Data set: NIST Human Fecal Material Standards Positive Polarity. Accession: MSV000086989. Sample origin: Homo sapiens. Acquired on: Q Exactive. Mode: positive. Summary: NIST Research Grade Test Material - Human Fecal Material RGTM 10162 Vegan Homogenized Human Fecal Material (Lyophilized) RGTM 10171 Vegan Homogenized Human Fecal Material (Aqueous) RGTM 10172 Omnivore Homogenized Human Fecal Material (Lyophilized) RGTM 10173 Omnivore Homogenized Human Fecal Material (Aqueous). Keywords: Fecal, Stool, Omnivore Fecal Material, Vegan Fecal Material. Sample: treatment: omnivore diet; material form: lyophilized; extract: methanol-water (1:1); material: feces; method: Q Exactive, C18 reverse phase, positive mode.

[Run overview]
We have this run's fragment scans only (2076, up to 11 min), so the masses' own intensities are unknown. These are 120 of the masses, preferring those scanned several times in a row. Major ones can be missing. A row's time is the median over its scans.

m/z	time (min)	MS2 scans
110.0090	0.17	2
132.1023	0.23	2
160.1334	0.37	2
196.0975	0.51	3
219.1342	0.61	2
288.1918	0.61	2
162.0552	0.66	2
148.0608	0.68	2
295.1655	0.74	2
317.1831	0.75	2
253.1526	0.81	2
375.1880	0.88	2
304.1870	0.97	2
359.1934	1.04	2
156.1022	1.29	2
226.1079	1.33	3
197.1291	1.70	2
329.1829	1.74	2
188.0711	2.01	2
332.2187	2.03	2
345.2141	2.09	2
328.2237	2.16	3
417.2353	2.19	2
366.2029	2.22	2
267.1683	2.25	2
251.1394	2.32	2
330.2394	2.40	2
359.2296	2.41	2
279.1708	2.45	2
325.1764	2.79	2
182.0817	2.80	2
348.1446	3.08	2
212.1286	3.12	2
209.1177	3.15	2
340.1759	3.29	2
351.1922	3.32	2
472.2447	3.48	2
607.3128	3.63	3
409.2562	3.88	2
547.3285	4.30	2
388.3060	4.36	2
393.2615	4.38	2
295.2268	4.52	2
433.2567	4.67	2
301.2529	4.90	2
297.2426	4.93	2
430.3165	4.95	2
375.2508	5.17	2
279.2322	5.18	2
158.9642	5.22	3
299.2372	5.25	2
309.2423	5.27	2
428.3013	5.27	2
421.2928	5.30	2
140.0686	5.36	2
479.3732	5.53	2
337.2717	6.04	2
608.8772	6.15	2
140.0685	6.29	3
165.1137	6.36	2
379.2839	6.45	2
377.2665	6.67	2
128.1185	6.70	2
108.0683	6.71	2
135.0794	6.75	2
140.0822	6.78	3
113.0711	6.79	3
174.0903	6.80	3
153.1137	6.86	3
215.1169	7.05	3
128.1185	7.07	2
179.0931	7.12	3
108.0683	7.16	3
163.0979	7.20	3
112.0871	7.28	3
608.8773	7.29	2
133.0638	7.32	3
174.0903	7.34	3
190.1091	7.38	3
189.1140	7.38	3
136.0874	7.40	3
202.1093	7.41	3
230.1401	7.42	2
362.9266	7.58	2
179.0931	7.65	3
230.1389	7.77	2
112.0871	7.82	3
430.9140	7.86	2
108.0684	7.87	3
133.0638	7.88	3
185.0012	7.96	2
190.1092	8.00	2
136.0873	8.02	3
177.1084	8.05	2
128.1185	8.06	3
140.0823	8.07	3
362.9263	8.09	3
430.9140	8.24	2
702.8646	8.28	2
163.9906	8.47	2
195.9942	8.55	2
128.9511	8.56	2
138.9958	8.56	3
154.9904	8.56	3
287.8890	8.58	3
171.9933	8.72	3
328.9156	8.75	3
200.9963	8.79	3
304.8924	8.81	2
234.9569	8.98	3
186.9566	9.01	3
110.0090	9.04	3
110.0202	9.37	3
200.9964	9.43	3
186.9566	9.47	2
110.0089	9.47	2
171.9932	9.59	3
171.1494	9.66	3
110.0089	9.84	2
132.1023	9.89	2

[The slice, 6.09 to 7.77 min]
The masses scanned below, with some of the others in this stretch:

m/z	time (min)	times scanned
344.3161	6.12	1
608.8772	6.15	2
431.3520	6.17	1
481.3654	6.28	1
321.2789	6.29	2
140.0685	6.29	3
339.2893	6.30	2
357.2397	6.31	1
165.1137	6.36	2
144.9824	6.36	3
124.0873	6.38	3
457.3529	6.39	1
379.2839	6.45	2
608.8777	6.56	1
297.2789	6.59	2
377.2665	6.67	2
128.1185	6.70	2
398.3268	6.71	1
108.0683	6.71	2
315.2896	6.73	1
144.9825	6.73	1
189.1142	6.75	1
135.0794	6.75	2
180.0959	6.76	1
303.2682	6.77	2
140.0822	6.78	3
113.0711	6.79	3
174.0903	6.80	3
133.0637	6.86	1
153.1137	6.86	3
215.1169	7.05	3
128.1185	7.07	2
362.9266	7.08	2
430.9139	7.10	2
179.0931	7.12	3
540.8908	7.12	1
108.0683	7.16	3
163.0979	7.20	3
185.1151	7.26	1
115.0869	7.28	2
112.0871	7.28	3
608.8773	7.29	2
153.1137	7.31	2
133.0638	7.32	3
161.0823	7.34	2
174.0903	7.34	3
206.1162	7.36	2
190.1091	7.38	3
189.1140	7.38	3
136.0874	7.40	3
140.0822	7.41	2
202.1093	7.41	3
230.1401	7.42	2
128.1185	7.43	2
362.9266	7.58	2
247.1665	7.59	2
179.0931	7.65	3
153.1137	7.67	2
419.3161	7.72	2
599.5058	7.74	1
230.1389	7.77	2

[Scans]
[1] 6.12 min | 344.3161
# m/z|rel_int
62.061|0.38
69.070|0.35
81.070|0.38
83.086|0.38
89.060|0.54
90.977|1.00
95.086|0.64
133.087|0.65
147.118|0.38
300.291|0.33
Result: Tentative composition C20H42NO3+. Estimated probability 0.89.
Assigned peaks: 300.291: C18H38NO2+ loss of C2H4O | 147.118: C11H15+ | 95.086: C7H11+ | 83.086: C6H11+ | 81.070: C6H9+ | 69.070: C5H9+ | 62.061: C2H8NO+

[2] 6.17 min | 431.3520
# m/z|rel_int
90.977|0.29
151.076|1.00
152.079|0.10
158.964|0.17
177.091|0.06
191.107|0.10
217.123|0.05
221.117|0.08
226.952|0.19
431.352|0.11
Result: C28H47O3+; most likely C28H46O3 as [M+H]+. No structure assigned. Estimated probability 0.75. Class: Prenol lipids.
Assigned peaks: 431.352: C28H47O3+ (precursor) | 221.117: C13H17O3+ | 217.123: C14H17O2+ | 191.107: C12H15O2+ | 177.091: C11H13O2+ | 151.076: C9H11O2+

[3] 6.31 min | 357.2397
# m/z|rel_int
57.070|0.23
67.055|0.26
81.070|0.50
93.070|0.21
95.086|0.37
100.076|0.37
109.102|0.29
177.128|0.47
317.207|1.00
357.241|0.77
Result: Tentative composition C21H34NaO3+. This ion alone may not settle the call. Estimated probability 0.61.
Assigned peaks: 357.241: C21H34NaO3+ (precursor) | 177.128: C12H17O+ loss of C9H17NaO2 | 109.102: C8H13+ | 95.086: C7H11+ | 93.070: C7H9+ | 81.070: C6H9+ | 67.055: C5H7+ | 57.070: C4H9+

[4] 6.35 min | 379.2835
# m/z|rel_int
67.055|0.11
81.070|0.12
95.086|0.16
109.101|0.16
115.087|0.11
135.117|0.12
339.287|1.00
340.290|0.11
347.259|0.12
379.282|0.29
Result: Tentative composition C23H39O4+. A better scan would help confirm this.

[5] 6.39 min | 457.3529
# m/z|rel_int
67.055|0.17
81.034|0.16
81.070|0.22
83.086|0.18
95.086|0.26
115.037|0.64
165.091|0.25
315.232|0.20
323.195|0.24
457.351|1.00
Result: Low-mass fragments fit 95.086 C7H11+, 83.086 C6H11+, 81.070 C6H9+, 81.034 C5H5O+, 67.055 C5H7+. No confident formula. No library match.

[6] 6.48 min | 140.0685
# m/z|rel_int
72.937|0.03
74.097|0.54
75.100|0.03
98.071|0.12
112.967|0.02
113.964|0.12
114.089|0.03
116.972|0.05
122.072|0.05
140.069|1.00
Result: Low-mass fragments fit 98.071 C4H8N3+. No confident formula. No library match.

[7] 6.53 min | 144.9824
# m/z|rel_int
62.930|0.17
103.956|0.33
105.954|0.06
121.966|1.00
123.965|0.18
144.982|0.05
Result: Likely inorganic or metal-containing ion. Estimated probability 0.80.

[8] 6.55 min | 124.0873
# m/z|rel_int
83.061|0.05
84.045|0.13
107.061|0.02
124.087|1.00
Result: Composition C6H10N3+; not identified further.

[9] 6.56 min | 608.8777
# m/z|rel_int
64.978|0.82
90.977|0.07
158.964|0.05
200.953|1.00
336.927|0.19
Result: Likely inorganic or metal-containing ion. Estimated probability 0.80.

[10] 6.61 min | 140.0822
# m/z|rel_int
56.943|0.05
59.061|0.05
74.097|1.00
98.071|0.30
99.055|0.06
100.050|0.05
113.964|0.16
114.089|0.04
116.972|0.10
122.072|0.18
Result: Composition C6H10N3O+; not identified further. A better scan would help confirm this.

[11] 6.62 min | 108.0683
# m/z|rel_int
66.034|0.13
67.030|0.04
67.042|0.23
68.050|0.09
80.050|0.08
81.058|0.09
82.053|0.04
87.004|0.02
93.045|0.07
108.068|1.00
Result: Neutral losses: HCN to 81.058. Low-mass fragments fit 93.045 C5H5N2+, 80.050 C5H6N+, 68.050 C4H6N+, 67.030 C3H3N2+, 66.034 C4H4N+. No confident formula. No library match.

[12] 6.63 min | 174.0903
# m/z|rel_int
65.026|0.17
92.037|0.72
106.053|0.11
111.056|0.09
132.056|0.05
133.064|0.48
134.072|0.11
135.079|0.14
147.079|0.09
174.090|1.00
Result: Neutral losses: HCN to 147.079. Low-mass fragments fit 134.072 C7H8N3+, 132.056 C7H6N3+. No confident formula. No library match.

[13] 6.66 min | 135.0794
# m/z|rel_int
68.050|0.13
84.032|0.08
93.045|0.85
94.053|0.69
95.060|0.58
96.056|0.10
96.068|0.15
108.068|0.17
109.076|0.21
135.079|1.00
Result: Neutral losses: HCN to 108.068. Low-mass fragments fit 96.056 C4H6N3+, 95.060 C5H7N2+, 93.045 C5H5N2+, 68.050 C4H6N+. No confident formula. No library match.

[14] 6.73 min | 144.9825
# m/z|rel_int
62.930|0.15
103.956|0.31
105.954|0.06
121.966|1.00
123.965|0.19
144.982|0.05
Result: Likely inorganic or metal-containing ion. Estimated probability 0.80.

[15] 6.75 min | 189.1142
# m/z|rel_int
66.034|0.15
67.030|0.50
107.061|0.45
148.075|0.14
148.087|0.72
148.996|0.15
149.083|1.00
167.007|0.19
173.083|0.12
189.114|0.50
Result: Tentative composition C10H13N4+. Estimated probability 0.69.
Assigned peaks: 189.114: C10H13N4+ (precursor) | 173.083: C9H9N4+ loss of CH4 | 149.083: C7H9N4+ loss of C3H4 | 148.087: C8H10N3+ loss of C2H3N | 148.075: C7H8N4+• | 107.061: C6H7N2+ loss of C4H6N2 | 67.030: C3H3N2+ loss of C7H10N2 | 66.034: C4H4N+ loss of C6H9N3

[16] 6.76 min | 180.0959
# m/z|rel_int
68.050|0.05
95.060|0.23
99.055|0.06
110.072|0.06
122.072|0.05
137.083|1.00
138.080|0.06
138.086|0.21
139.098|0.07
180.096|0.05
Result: C8H11N4O+; most likely C8H10N4O as [M+H]+. No structure assigned. What was isolated is the M+1 isotope of that ion. Estimated probability 0.75.

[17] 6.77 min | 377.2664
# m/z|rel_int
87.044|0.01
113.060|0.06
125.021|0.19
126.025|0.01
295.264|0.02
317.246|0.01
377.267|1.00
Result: [M+Na]+ of C21H38O4; a weak lead is Persenone B, CCCCCCCCCCCCCC=CC(=O)CC(O)COC(C)=O or something close to it. Estimated probability 0.55.
Assigned peaks: 377.267: C21H38NaO4+ (precursor) | 317.246: C19H34NaO2+ loss of C2H4O2 | 295.264: C19H35O2+ loss of C2H3NaO2 | 125.021: C4H6NaO3+ | 113.060: C6H9O2+ | 87.044: C4H7O2+

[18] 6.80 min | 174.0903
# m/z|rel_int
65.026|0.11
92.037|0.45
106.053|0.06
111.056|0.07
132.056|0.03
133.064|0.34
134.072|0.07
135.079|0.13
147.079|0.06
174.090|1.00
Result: Neutral losses: HCN to 147.079. Low-mass fragments fit 134.072 C7H8N3+, 132.056 C7H6N3+. No confident formula. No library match.

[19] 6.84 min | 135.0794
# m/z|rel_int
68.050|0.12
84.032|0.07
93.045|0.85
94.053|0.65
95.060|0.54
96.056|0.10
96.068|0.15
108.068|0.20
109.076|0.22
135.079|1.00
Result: Neutral losses: HCN to 108.068. Low-mass fragments fit 96.056 C4H6N3+, 95.060 C5H7N2+, 93.045 C5H5N2+, 68.050 C4H6N+. No confident formula. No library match.

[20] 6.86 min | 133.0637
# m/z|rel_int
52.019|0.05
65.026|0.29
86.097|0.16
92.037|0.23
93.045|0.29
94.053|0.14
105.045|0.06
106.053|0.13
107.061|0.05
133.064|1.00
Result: Neutral losses: HCN to 106.053. Low-mass fragments fit 105.045 C6H5N2+, 93.045 C5H5N2+, 86.097 C5H12N+. No confident formula. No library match.

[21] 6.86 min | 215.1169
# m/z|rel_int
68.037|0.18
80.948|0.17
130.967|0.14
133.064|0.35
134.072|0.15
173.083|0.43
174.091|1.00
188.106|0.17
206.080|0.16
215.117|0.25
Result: Neutral losses: HCN to 188.106. Low-mass fragments fit 173.083 C9H9N4+. No confident formula. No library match.

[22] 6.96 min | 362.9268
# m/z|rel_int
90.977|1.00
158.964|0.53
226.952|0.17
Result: Likely salt cluster ion. Estimated probability 0.94.

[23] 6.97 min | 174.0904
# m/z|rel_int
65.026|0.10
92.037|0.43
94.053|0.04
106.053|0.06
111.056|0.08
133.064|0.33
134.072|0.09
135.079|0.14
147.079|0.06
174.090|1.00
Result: Neutral losses: HCN to 147.079. Low-mass fragments fit 134.072 C7H8N3+. No confident formula. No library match.

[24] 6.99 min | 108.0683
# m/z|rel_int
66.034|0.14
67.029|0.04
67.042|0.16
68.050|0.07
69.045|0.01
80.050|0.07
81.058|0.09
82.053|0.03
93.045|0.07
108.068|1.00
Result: Neutral losses: HCN to 81.058. Low-mass fragments fit 93.045 C5H5N2+, 80.050 C5H6N+, 69.045 C3H5N2+, 68.050 C4H6N+, 67.029 C3H3N2+, 66.034 C4H4N+. No confident formula. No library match.

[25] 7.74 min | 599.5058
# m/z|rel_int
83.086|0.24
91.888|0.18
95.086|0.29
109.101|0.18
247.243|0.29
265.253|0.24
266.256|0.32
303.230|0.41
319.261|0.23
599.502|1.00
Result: Composition C39H67O4+; not identified further. Estimated probability 0.90.
Assigned peaks: 599.502: C39H67O4+ (precursor) | 265.253: C18H33O+ | 247.243: C18H31+ | 109.101: C8H13+ | 95.086: C7H11+ | 83.086: C6H11+

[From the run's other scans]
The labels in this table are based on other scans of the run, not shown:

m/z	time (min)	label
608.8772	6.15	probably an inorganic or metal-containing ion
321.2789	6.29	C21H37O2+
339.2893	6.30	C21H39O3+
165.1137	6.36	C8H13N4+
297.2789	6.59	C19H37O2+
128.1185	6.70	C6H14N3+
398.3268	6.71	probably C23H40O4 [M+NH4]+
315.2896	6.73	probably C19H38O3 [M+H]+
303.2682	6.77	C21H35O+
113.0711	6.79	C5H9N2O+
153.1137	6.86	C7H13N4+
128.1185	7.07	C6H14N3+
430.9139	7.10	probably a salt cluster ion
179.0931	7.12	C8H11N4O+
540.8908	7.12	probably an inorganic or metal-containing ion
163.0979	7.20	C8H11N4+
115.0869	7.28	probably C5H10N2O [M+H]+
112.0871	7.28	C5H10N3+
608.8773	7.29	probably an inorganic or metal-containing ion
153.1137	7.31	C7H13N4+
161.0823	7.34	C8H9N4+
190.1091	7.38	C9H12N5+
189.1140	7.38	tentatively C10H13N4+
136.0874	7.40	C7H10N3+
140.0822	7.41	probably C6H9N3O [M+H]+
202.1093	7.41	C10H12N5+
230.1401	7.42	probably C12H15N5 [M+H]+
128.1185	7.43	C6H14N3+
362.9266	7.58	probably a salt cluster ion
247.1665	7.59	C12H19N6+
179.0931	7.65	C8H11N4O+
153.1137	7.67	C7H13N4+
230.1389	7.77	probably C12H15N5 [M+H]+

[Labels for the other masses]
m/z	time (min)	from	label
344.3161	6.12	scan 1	tentatively C20H42NO3+
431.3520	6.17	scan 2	probably C28H46O3 [M+H]+
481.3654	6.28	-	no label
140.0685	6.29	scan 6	no label
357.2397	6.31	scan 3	tentatively C21H34NaO3+
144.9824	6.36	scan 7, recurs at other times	probably an inorganic or metal-containing ion (perhaps background, or a peak's tail)
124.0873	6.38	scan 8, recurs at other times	probably C6H10N3+ (perhaps background, or a peak's tail)
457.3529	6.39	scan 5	no label
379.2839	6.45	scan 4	tentatively C23H39O4+
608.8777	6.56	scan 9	probably an inorganic or metal-containing ion
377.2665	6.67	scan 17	tentatively Persenone B or an isomer, C21H38O4 [M+Na]+
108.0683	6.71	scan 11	no label
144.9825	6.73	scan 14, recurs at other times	probably an inorganic or metal-containing ion (perhaps background, or a peak's tail)
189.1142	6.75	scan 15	tentatively C10H13N4+
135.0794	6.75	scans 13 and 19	no label
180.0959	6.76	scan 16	perhaps an isotope peak of C8H11N4O+
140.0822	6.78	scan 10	probably C6H10N3O+
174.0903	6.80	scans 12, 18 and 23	no label
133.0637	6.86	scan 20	no label
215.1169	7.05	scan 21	no label
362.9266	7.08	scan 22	probably a salt cluster ion
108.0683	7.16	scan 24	no label
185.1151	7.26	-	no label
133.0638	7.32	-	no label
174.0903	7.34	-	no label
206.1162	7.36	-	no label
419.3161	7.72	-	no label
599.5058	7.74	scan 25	C39H67O4+